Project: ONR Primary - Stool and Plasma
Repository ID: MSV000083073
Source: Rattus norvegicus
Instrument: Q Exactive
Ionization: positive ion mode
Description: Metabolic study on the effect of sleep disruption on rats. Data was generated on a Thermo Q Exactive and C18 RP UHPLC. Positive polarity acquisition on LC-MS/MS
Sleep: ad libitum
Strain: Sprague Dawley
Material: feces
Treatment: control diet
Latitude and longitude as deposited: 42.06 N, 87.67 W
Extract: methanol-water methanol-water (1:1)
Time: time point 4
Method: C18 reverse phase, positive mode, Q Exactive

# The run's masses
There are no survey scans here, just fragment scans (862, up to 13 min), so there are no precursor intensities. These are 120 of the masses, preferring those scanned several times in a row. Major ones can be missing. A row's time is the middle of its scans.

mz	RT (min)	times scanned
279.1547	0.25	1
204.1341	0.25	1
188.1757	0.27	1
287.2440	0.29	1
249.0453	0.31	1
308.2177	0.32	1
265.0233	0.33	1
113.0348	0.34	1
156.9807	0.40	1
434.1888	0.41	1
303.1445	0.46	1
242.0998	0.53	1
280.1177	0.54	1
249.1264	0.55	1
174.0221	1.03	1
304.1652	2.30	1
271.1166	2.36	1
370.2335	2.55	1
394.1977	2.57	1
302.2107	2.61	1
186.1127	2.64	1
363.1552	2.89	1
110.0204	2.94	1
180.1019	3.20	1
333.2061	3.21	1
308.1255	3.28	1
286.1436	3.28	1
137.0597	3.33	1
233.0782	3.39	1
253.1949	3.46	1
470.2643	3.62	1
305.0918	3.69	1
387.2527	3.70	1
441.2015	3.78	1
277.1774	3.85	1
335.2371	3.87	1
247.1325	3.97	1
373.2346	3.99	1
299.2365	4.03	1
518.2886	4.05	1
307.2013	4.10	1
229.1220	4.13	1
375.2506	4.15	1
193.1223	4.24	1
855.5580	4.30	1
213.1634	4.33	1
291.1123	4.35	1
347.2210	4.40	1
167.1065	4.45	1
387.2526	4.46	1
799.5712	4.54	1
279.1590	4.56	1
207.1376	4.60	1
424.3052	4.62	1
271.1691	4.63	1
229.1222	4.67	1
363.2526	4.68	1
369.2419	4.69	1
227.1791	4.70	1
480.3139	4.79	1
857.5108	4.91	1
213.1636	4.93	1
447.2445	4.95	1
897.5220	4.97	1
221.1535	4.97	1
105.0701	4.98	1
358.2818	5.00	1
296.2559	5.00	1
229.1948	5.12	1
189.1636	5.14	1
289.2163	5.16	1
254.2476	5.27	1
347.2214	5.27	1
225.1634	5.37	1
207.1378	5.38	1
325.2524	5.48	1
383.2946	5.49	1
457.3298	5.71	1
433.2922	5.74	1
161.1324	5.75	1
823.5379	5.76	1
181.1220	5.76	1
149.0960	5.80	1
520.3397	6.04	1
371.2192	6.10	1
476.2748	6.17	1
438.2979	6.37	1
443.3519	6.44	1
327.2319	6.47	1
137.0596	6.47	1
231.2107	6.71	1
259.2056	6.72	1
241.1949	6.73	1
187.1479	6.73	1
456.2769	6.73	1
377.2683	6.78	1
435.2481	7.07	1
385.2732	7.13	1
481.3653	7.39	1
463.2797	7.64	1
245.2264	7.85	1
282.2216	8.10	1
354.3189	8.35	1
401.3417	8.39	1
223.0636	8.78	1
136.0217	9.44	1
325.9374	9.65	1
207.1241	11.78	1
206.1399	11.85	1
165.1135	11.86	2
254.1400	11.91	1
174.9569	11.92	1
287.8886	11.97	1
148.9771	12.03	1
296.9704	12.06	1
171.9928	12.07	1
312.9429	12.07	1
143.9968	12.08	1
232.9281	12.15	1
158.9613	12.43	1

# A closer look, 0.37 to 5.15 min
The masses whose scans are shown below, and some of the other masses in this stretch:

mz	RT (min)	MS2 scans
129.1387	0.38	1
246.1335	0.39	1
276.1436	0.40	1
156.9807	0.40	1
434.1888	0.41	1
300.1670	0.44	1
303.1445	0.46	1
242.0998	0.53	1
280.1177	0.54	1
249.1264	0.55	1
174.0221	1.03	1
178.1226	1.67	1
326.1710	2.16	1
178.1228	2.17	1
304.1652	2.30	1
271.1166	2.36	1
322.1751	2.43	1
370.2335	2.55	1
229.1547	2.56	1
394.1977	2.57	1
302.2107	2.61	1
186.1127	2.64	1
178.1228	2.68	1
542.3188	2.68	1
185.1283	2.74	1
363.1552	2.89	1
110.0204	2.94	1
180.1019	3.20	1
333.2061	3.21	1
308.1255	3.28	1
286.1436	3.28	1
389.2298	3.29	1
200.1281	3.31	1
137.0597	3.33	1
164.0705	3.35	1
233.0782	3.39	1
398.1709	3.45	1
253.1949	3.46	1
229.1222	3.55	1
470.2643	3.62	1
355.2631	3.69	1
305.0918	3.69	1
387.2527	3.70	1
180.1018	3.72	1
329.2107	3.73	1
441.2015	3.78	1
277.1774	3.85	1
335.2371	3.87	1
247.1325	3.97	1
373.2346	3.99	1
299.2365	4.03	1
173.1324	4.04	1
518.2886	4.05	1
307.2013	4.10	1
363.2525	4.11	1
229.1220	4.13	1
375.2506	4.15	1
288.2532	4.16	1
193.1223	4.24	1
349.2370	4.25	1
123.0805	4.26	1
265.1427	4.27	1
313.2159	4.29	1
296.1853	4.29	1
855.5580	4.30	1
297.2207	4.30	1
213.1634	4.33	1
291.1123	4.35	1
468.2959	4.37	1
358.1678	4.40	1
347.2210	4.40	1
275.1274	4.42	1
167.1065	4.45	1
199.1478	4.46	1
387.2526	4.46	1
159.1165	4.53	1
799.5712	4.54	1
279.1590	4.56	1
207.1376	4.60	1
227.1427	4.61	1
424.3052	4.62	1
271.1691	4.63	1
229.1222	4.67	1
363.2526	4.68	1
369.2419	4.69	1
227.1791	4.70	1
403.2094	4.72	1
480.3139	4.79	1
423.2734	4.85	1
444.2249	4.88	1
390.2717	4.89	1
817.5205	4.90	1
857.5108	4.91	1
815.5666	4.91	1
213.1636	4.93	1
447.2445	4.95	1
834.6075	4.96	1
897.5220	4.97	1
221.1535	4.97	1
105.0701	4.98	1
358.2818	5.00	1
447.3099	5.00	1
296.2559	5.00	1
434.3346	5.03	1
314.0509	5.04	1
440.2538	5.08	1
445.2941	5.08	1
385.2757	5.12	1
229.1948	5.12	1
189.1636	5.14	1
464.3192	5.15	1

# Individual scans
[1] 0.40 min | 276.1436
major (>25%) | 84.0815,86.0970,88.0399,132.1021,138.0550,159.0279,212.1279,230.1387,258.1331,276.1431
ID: The ion is C12H22NO6+. Likely class: Carboxylic acids and derivatives.
Annotated peaks: 276.1431 precursor; 230.1387 C11H20NO4+; 212.1279 C11H18NO3+; 138.0550 C7H8NO2+; 132.1021 C6H14NO2+; 88.0399 C3H6NO2+; 86.0970 C5H12N+; 84.0815 C5H10N+
Chance of each structure for C12H23NO7 [M+H-H2O]+: CC(C)CC(NC(C=O)C(O)C(O)C(O)CO)C(=O)O: 25%; CC(C)CC(NCC(=O)C(O)C(O)C(O)CO)C(=O)O: 6%; other: 69%

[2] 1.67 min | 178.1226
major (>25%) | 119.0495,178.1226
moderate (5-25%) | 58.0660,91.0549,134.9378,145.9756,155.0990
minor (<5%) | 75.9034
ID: The ion is C11H16NO+.
Annotated peaks: 178.1226 precursor; 119.0495 C8H7O+; 91.0549 C7H7+; 58.0660 C3H8N+
Chance of each structure for C11H16NO [M]+: (3-formylphenyl)methyl-trimethylazanium, C[N+](C)(C)Cc1cccc(C=O)c1: 34%; (2-formylphenyl)methyl-trimethylazanium, C[N+](C)(C)Cc1ccccc1C=O: 27%; trimethyl(phenacyl)azanium, C[N+](C)(C)CC(=O)c1ccccc1: 16%; (4-formylphenyl)methyl-trimethylazanium, C[N+](C)(C)Cc1ccc(C=O)cc1: 4%; other: 19%

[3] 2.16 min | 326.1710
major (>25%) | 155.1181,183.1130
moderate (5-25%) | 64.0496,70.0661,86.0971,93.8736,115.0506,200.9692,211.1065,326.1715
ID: The ion is C15H24N3O5+. Likely class: Carboxylic acids and derivatives.
Annotated peaks: 326.1715 precursor; 183.1130 C9H15N2O2+; 155.1181 C8H15N2O+; 115.0506 C4H7N2O2+; 86.0971 C5H12N+; 70.0661 C4H8N+

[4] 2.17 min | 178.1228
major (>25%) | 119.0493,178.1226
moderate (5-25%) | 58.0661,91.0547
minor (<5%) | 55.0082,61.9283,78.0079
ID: The ion is C11H16NO+. Likely class: Benzene and substituted derivatives.
Annotated peaks: 178.1226 precursor; 119.0493 C8H7O+; 91.0547 C7H7+; 58.0661 C3H8N+
Chance of each structure for C11H16NO [M]+: (3-formylphenyl)methyl-trimethylazanium, C[N+](C)(C)Cc1cccc(C=O)c1: 34%; (2-formylphenyl)methyl-trimethylazanium, C[N+](C)(C)Cc1ccccc1C=O: 27%; trimethyl(phenacyl)azanium, C[N+](C)(C)CC(=O)c1ccccc1: 16%; (4-formylphenyl)methyl-trimethylazanium, C[N+](C)(C)Cc1ccc(C=O)cc1: 4%; other: 19%

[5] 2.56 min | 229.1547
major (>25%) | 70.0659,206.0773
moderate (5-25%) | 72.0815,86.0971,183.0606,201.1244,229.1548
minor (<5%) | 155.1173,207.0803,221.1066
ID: Ion C11H21N2O3+, likely [M+H]+ of C11H20N2O3; structure open. Likely class: Carboxylic acids and derivatives.
Annotated peaks: 229.1548 precursor; 201.1244 C9H17N2O3+; 155.1173 C8H15N2O+; 86.0971 C5H12N+; 72.0815 C4H10N+; 70.0659 C4H8N+
Chance of each structure for C11H20N2O3 [M+H]+: Pro-ile, CCC(C)C(NC(=O)C1CCCN1)C(=O)O: 13%; other: 87%

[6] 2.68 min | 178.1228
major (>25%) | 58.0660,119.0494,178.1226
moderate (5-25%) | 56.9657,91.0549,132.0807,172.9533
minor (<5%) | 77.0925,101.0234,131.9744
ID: The ion is C11H16NO+.
Annotated peaks: 178.1226 precursor; 132.0807 C9H10N+; 119.0494 C8H7O+; 91.0549 C7H7+; 58.0660 C3H8N+
Chance of each structure for C11H16NO [M]+: (2-formylphenyl)methyl-trimethylazanium, C[N+](C)(C)Cc1ccccc1C=O: 17%; trimethyl(phenacyl)azanium, C[N+](C)(C)CC(=O)c1ccccc1: 17%; other: 66%

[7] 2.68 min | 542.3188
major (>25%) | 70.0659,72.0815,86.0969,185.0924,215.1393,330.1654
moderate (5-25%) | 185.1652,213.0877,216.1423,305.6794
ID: Ion C25H44N5O8+, likely [M+H]+ of C25H43N5O8; structure open. Likely class: Polypeptides.
Annotated peaks: 215.1393 C10H19N2O3+; 213.0877 C9H13N2O4+; 185.1652 C10H21N2O+; 185.0924 C8H13N2O3+; 86.0969 C5H12N+; 72.0815 C4H10N+; 70.0659 C4H8N+
Chance of each structure for C25H43N5O8 [M+H]+: CCC(C)C(NC(=O)C(N)C(C)C)C(=O)NC(CC(=O)O)C(=O)N1CCCC1C(=O)NC(C(=O)O)C(C)C (in silico): 6%; CC(C)CC(NC(=O)C(N)C(C)C)C(=O)NC(CC(=O)O)C(=O)N1CCCC1C(=O)NC(C(=O)O)C(C)C (in silico): 4%; other: 90%

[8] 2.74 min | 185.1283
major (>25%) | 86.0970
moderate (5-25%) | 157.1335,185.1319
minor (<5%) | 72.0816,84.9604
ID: The ion is C9H17N2O2+. Likely class: Carboxylic acids and derivatives.
Annotated peaks: 157.1335 C8H17N2O+; 86.0970 C5H12N+

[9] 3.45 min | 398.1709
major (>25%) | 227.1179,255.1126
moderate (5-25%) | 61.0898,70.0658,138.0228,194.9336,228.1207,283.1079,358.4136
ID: Ion C21H24N3O5+, likely [M+H]+ of C21H23N3O5; structure open. Likely class: Carboxylic acids and derivatives.
Annotated peaks: 283.1079 C16H15N2O3+; 255.1126 C15H15N2O2+; 227.1179 C14H15N2O+; 70.0658 C4H8N+

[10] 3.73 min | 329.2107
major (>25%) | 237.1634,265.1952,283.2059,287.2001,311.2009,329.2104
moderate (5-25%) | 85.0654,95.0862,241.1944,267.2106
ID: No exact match. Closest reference: a known compound, CC1(C(=O)O)CCCC2(C)C1CCC13CC(CCC21)C1(CO)OC31 ([M+H-H2O]+ 317.2111), shifted by +12.0000 (+C). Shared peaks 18, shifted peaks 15. That gives C21H29O3+. The link is tentative.
Annotated peaks: 329.2104 precursor; 311.2009 C21H27O2+; 283.2059 C20H27O+; 265.1952 C20H25+; 237.1634 C18H21+; 95.0862 C7H11+

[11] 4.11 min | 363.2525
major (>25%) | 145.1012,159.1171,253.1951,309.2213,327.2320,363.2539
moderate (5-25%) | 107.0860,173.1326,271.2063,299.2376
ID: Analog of Nor-3k, 7a-COOH (CC(CC(=O)O)C1CCC2C3C(O)CC4CC(=O)CCC4(C)C3CCC12C); mass difference -14.0157, -CH2. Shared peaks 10, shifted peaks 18. That gives C22H34O4 ([M+H]+). The scaffold is a hypothesis.
Annotated peaks: 363.2539 precursor; 327.2320 C22H31O2+; 309.2213 C22H29O+; 299.2376 C21H31O+; 271.2063 C19H27O+; 253.1951 C19H25+; 173.1326 C13H17+; 159.1171 C12H15+; 145.1012 C11H13+; 107.0860 C8H11+

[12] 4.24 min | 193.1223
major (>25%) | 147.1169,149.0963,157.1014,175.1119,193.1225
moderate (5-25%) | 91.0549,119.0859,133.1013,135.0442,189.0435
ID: The ion is C12H17O2+.
Annotated peaks: 193.1225 precursor; 175.1119 C12H15O+; 157.1014 C12H13+; 149.0963 C10H13O+; 147.1169 C11H15+; 135.0442 C8H7O2+; 133.1013 C10H13+; 119.0859 C9H11+; 91.0549 C7H7+

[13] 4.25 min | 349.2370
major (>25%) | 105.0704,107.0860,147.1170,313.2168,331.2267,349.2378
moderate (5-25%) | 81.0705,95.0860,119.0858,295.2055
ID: Tentatively Alfadolone, CC12CC(=O)C3C(CCC4CC(O)CCC43C)C1CCC2C(=O)CO or a related isomer (C21H32O4, [M+H]+).
Annotated peaks: 349.2378 precursor; 331.2267 C21H31O3+; 313.2168 C21H29O2+; 295.2055 C21H27O+; 147.1170 C11H15+; 119.0858 C9H11+; 107.0860 C8H11+; 105.0704 C8H9+; 95.0860 C7H11+; 81.0705 C6H9+
Chance of each structure for C21H32O4 [M+H]+: Alfadolone, CC12CC(=O)C3C(CCC4CC(O)CCC43C)C1CCC2C(=O)CO: 23%; CC(=O)C1(O)CCC2C3CCC4CC(O)CCC4(C)C3C(=O)CC21C: 20%; CC(=O)C1CCC2C3CCC4CC(O)C(O)CC4(C)C3C(=O)CC12C: 7%; other: 50%

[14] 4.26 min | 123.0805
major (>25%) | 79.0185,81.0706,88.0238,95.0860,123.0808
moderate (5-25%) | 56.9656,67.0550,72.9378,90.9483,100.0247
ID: Ion C8H11O+, likely [M+H]+ of C8H10O; structure open.
Annotated peaks: 123.0808 precursor; 95.0860 C7H11+; 81.0706 C6H9+; 79.0185 C5H3O+; 67.0550 C5H7+

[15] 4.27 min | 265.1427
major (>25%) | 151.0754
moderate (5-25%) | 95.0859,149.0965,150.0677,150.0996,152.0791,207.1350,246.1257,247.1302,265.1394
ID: Ion C15H21O4+, likely [M+H]+ of C15H20O4; structure open. Likely class: Benzopyrans.
Annotated peaks: 151.0754 C9H11O2+; 149.0965 C10H13O+; 95.0859 C7H11+

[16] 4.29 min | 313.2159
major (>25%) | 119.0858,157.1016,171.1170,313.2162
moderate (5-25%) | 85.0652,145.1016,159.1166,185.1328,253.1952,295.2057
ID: Elutes with scan 13, and the two masses fit one molecule, C21H32O4, as [M+H]+ there and [M+H-2H2O]+ here. That would make the ion C21H29O2+.
Annotated peaks: 313.2162 precursor; 295.2057 C21H27O+; 253.1952 C19H25+; 185.1328 C14H17+; 171.1170 C13H15+; 159.1166 C12H15+; 157.1016 C12H13+; 145.1016 C11H13+; 119.0858 C9H11+; 85.0652 C5H9O+

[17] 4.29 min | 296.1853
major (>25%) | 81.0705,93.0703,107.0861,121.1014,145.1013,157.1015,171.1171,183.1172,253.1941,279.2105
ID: The ion is C16H26NO4+.
Annotated peaks: 183.1172 C14H15+; 171.1171 C13H15+; 157.1015 C12H13+; 145.1013 C11H13+; 121.1014 C9H13+; 107.0861 C8H11+; 93.0703 C7H9+; 81.0705 C6H9+

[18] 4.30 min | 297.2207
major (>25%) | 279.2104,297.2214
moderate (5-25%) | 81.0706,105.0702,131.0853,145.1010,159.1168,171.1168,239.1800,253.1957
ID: The ion is C21H29O+. Likely class: Steroids and steroid derivatives.
Annotated peaks: 297.2214 precursor; 279.2104 C21H27+; 253.1957 C19H25+; 239.1800 C18H23+; 171.1168 C13H15+; 159.1168 C12H15+; 145.1010 C11H13+; 131.0853 C10H11+; 105.0702 C8H9+; 81.0706 C6H9+
Chance of each structure for C21H30O2 [M+H-H2O]+: 16-Dehydropregnenolone, CC(=O)C1=CCC2C3CC=C4CC(O)CCC4(C)C3CCC12C: 15%; 3alpha-Ethynyl-3-hydroxy-5alpha-androstan-17-one, C#CC1(O)CCC2(C)C(CCC3C4CCC(=O)C4(C)CCC32)C1: 6%; 17-alpha-Pregn-5-en-20-yne-3-beta,17-beta-diol, C#CC1(O)CCC2C3CC=C4CC(O)CCC4(C)C3CCC21C: 5%; C#CCC12CCC3C(CCC4CC(O)CCC43C)C1CCC2=O: 5%; CC12CCC3C(CC=C4CC(O)CCC43C)C1CCC2=CC=O: 4%; other: 65%

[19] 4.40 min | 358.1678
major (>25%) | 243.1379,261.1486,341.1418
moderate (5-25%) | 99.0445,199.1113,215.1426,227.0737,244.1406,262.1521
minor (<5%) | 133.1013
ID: Ion C17H28NO5S+, likely [M+NH4]+ of C17H24O5S; structure open.
Annotated peaks: 341.1418 C17H25O5S+; 261.1486 C16H21O3+; 243.1379 C16H19O2+; 227.0737 C11H15O3S+; 215.1426 C15H19O+; 199.1113 C14H15O+; 99.0445 C5H7O2+

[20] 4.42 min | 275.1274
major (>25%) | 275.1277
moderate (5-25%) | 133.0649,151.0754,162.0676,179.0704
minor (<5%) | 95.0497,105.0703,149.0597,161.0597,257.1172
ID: The ion is C16H19O4+.
Annotated peaks: 275.1277 precursor; 257.1172 C16H17O3+; 179.0704 C10H11O3+; 162.0676 C10H10O2+•; 161.0597 C10H9O2+; 151.0754 C9H11O2+; 149.0597 C9H9O2+; 133.0649 C9H9O+; 105.0703 C8H9+; 95.0497 C6H7O+

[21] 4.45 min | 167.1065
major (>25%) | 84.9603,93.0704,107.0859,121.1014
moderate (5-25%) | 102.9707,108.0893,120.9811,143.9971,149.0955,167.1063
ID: The ion is C10H15O2+.
Annotated peaks: 167.1063 precursor; 149.0955 C10H13O+; 121.1014 C9H13+; 107.0859 C8H11+; 93.0704 C7H9+

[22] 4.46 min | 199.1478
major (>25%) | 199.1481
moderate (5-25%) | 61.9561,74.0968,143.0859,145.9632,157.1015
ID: The ion is C15H19+.
Annotated peaks: 199.1481 precursor; 157.1015 C12H13+; 143.0859 C11H11+

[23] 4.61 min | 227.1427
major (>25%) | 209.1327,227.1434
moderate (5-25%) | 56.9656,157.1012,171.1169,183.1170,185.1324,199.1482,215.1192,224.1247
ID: The ion is C16H19O+.
Annotated peaks: 227.1434 precursor; 209.1327 C16H17+; 199.1482 C15H19+; 185.1324 C14H17+; 183.1170 C14H15+; 171.1169 C13H15+; 157.1012 C12H13+

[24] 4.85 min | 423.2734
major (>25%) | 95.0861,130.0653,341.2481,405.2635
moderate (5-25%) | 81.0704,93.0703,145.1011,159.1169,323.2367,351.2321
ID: Ion C24H39O6+, likely [M+H]+ of C24H38O6; structure open. A better scan would help confirm this.
Annotated peaks: 405.2635 C24H37O5+; 351.2321 C24H31O2+; 341.2481 C23H33O2+; 323.2367 C23H31O+; 159.1169 C12H15+; 145.1011 C11H13+; 95.0861 C7H11+; 93.0703 C7H9+; 81.0704 C6H9+

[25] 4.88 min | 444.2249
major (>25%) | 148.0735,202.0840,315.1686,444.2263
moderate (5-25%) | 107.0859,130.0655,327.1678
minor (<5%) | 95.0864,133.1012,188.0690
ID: Ion formula probably C25H31N3NaO3+.
Annotated peaks: 444.2263 precursor; 327.1678 C17H24N2NaO3+; 315.1686 C16H24N2NaO3+; 202.0840 C10H13NNaO2+; 188.0690 C9H11NNaO2+; 148.0735 C7H11NNaO+; 133.1012 C10H13+; 130.0655 C9H8N+; 107.0859 C8H11+; 95.0864 C7H11+

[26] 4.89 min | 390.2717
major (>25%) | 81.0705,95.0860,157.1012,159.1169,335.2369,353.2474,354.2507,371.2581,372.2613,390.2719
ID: Tentatively 3,6-Diketocholanic acid, CC(CCC(=O)O)C1CCC2C3CC(=O)C4CC(=O)CCC4(C)C3CCC12C or a related isomer (C24H36O4, [M+H]+). Likely class: Steroids and steroid derivatives. What was isolated is the M+1 isotope of that ion.

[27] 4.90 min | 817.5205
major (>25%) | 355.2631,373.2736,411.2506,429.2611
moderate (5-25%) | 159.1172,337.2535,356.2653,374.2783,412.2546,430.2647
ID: By mass alone: 159.1172 C12H15+. Formula: undetermined. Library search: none.

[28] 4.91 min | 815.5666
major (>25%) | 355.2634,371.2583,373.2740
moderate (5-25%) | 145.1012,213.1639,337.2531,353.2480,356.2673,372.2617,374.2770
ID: By mass alone: 145.1012 C11H13+. Formula: undetermined. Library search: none.

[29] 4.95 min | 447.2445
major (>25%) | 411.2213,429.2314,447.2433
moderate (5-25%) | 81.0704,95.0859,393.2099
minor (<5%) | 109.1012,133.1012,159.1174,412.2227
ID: Ion formula probably C19H35N4O8+. This spectrum alone may not be enough to confirm it.

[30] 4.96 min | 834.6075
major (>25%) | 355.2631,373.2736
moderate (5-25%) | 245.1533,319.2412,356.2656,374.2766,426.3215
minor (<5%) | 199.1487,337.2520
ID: The ion is C48H84NO10+.
Annotated peaks: 426.3215 C24H44NO5+; 373.2736 C24H37O3+; 355.2631 C24H35O2+; 245.1533 C16H21O2+

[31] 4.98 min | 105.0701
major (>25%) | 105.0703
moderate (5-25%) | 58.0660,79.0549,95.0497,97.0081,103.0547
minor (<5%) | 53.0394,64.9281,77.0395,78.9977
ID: The ion is C8H9+.

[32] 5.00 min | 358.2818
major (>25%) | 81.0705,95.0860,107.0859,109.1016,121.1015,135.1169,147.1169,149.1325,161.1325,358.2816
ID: By mass alone: 161.1325 C12H17+, 149.1325 C11H17+, 147.1169 C11H15+, 135.1169 C10H15+, 121.1015 C9H13+, 109.1016 C8H13+, 107.0859 C8H11+, 95.0860 C7H11+, 81.0705 C6H9+. Formula: undetermined. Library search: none.

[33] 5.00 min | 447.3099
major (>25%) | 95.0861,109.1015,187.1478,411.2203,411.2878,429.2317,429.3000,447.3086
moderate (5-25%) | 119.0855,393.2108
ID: Ion formula probably C27H43O5+.
Annotated peaks: 447.3086 precursor; 429.3000 C27H41O4+; 187.1478 C14H19+; 119.0855 C9H11+; 109.1015 C8H13+; 95.0861 C7H11+
Chance of each structure for C27H42O5 [M+H]+: CC(CCC(=O)O)C1CCC2(C)C3C(=O)CC4C(C)(C)C(O)CCC4(C)C3C(=O)CC12C: 20%; other: 80%

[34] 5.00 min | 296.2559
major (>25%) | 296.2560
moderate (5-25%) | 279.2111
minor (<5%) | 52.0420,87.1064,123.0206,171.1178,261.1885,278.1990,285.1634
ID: The ion is C16H35NNaO2+. This ion alone may not settle the call.

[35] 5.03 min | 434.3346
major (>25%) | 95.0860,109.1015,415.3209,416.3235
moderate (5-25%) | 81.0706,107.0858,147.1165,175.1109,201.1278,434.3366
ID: Ion formula probably C27H45O4+. What was isolated is the M+1 isotope of that ion.

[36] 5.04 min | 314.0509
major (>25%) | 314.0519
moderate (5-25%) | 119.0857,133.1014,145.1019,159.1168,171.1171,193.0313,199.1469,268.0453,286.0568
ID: Ion formula probably C13H16NO4S2+. A better scan would help confirm this.
Annotated peaks: 314.0519 precursor; 286.0568 C12H16NO3S2+; 193.0313 C10H9O2S+; 171.1171 C13H15+; 159.1168 C12H15+; 145.1019 C11H13+; 133.1014 C10H13+; 119.0857 C9H11+
Chance of each structure for C13H15NO4S2 [M+H]+: Rentiapril, O=C(O)C1CSC(c2ccccc2O)N1C(=O)CCS: 18%; other: 82%

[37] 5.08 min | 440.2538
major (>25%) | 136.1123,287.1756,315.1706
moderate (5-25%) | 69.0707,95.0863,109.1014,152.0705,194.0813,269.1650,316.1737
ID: Ion formula probably C25H34N3O4+. This ion alone may not settle the call.
Annotated peaks: 315.1706 C18H23N2O3+; 287.1756 C17H23N2O2+; 269.1650 C17H21N2O+; 194.0813 C10H12NO3+; 152.0705 C8H10NO2+; 136.1123 C9H14N+; 109.1014 C8H13+; 95.0863 C7H11+; 69.0707 C5H9+

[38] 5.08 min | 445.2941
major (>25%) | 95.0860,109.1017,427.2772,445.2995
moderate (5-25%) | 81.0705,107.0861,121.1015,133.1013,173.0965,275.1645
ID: By mass alone: 133.1013 C10H13+, 121.1015 C9H13+, 109.1017 C8H13+, 107.0861 C8H11+, 95.0860 C7H11+, 81.0705 C6H9+. Formula: undetermined. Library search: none.

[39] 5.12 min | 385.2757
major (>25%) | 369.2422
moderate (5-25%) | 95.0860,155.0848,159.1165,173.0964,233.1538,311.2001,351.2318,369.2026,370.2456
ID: By mass alone: 95.0860 C7H11+. Formula: undetermined. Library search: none.

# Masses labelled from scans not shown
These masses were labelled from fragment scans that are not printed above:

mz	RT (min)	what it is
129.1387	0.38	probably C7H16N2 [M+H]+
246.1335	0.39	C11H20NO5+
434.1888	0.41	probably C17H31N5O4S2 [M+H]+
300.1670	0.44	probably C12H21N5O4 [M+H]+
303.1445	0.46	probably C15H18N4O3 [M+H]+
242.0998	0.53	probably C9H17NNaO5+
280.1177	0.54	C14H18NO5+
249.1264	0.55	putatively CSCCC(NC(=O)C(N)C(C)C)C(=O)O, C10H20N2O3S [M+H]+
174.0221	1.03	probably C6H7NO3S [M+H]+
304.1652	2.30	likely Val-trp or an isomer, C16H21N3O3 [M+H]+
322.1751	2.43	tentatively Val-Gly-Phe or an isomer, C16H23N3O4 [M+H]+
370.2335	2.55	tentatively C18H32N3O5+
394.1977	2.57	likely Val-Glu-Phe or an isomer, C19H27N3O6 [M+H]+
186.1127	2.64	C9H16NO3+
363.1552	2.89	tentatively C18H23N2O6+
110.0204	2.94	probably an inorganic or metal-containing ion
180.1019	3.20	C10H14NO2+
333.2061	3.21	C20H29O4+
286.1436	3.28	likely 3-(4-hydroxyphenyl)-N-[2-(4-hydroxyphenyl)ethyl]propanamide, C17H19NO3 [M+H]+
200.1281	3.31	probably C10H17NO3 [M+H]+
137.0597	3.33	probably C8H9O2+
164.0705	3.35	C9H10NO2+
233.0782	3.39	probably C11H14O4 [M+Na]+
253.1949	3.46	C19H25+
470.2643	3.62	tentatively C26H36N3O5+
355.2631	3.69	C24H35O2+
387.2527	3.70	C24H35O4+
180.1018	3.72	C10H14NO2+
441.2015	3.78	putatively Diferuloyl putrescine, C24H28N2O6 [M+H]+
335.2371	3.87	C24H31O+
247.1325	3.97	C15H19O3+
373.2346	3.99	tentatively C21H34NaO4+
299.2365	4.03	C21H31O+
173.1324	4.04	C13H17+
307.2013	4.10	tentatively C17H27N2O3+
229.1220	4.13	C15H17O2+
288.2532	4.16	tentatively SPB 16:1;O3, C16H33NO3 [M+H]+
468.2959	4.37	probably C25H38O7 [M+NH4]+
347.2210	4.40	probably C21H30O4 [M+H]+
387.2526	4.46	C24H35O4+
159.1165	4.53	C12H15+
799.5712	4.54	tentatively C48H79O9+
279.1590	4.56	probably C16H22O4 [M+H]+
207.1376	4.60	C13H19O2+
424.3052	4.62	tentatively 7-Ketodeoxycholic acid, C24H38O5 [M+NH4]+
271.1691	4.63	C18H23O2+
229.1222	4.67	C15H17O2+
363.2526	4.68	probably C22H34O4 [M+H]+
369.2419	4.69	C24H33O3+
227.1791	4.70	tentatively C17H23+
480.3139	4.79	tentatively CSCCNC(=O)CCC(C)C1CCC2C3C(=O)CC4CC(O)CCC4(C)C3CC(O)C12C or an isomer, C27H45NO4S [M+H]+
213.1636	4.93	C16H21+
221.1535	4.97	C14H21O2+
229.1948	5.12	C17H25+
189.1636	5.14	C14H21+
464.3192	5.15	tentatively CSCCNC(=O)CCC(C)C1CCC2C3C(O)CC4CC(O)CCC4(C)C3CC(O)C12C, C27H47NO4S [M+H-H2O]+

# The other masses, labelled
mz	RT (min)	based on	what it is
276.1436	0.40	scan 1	C12H22NO6+
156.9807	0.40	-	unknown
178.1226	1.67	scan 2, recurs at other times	C11H16NO+ (perhaps background, or a peak's tail)
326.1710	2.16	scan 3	C15H24N3O5+
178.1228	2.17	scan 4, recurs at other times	C11H16NO+ (perhaps background, or a peak's tail)
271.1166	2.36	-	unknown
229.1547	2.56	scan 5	probably C11H20N2O3 [M+H]+
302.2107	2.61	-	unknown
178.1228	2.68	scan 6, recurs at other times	C11H16NO+ (perhaps background, or a peak's tail)
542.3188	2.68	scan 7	probably C25H43N5O8 [M+H]+
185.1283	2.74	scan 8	C9H17N2O2+
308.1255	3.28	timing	probably [M+Na]+ of the molecule that gives 286.1436 (C17H19NO3)
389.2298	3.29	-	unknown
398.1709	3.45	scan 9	probably C21H23N3O5 [M+H]+
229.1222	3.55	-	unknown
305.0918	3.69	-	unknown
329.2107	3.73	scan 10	C21H29O3+
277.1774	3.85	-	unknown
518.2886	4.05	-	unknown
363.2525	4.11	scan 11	probably C22H34O4 [M+H]+
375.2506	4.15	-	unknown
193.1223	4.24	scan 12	C12H17O2+
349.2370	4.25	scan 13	tentatively Alfadolone or an isomer, C21H32O4 [M+H]+
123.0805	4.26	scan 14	probably C8H10O [M+H]+
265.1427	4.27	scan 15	probably C15H20O4 [M+H]+
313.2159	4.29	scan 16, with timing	probably [M+H-2H2O]+ of the molecule that gives 349.2370 (tentatively Alfadolone or an isomer)
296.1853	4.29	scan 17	C16H26NO4+
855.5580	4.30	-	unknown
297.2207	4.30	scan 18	C21H29O+
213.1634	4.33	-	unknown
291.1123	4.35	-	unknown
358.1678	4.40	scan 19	probably C17H24O5S [M+NH4]+
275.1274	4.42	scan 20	C16H19O4+
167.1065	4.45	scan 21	C10H15O2+
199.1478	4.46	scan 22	C15H19+
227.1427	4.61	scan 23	C16H19O+
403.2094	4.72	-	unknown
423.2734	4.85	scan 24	probably C24H38O6 [M+H]+
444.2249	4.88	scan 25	tentatively C25H31N3NaO3+
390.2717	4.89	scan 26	perhaps an isotope peak of C24H37O4+
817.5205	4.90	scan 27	unknown
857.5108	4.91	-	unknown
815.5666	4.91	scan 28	unknown
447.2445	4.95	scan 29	tentatively C19H35N4O8+
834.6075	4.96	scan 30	C48H84NO10+
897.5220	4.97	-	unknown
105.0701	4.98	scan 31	probably C8H9+
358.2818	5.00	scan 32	unknown
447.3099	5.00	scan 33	tentatively C27H43O5+
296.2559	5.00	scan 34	probably C16H35NNaO2+
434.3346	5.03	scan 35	perhaps an isotope peak of C27H45O4+
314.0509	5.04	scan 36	tentatively C13H16NO4S2+
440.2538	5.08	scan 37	tentatively C25H34N3O4+
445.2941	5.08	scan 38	unknown
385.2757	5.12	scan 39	unknown

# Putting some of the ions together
- At 3.28 min, 2 masses probably come from one molecule, likely 3-(4-hydroxyphenyl)-N-[2-(4-hydroxyphenyl)ethyl]propanamide (C17H19NO3): 286.1436 [M+H]+ and 308.1255 [M+Na]+.
- At 4.25 min, 2 masses probably come from one molecule, tentatively Alfadolone or an isomer (C21H32O4): 349.2370 [M+H]+ and 313.2159 [M+H-2H2O]+.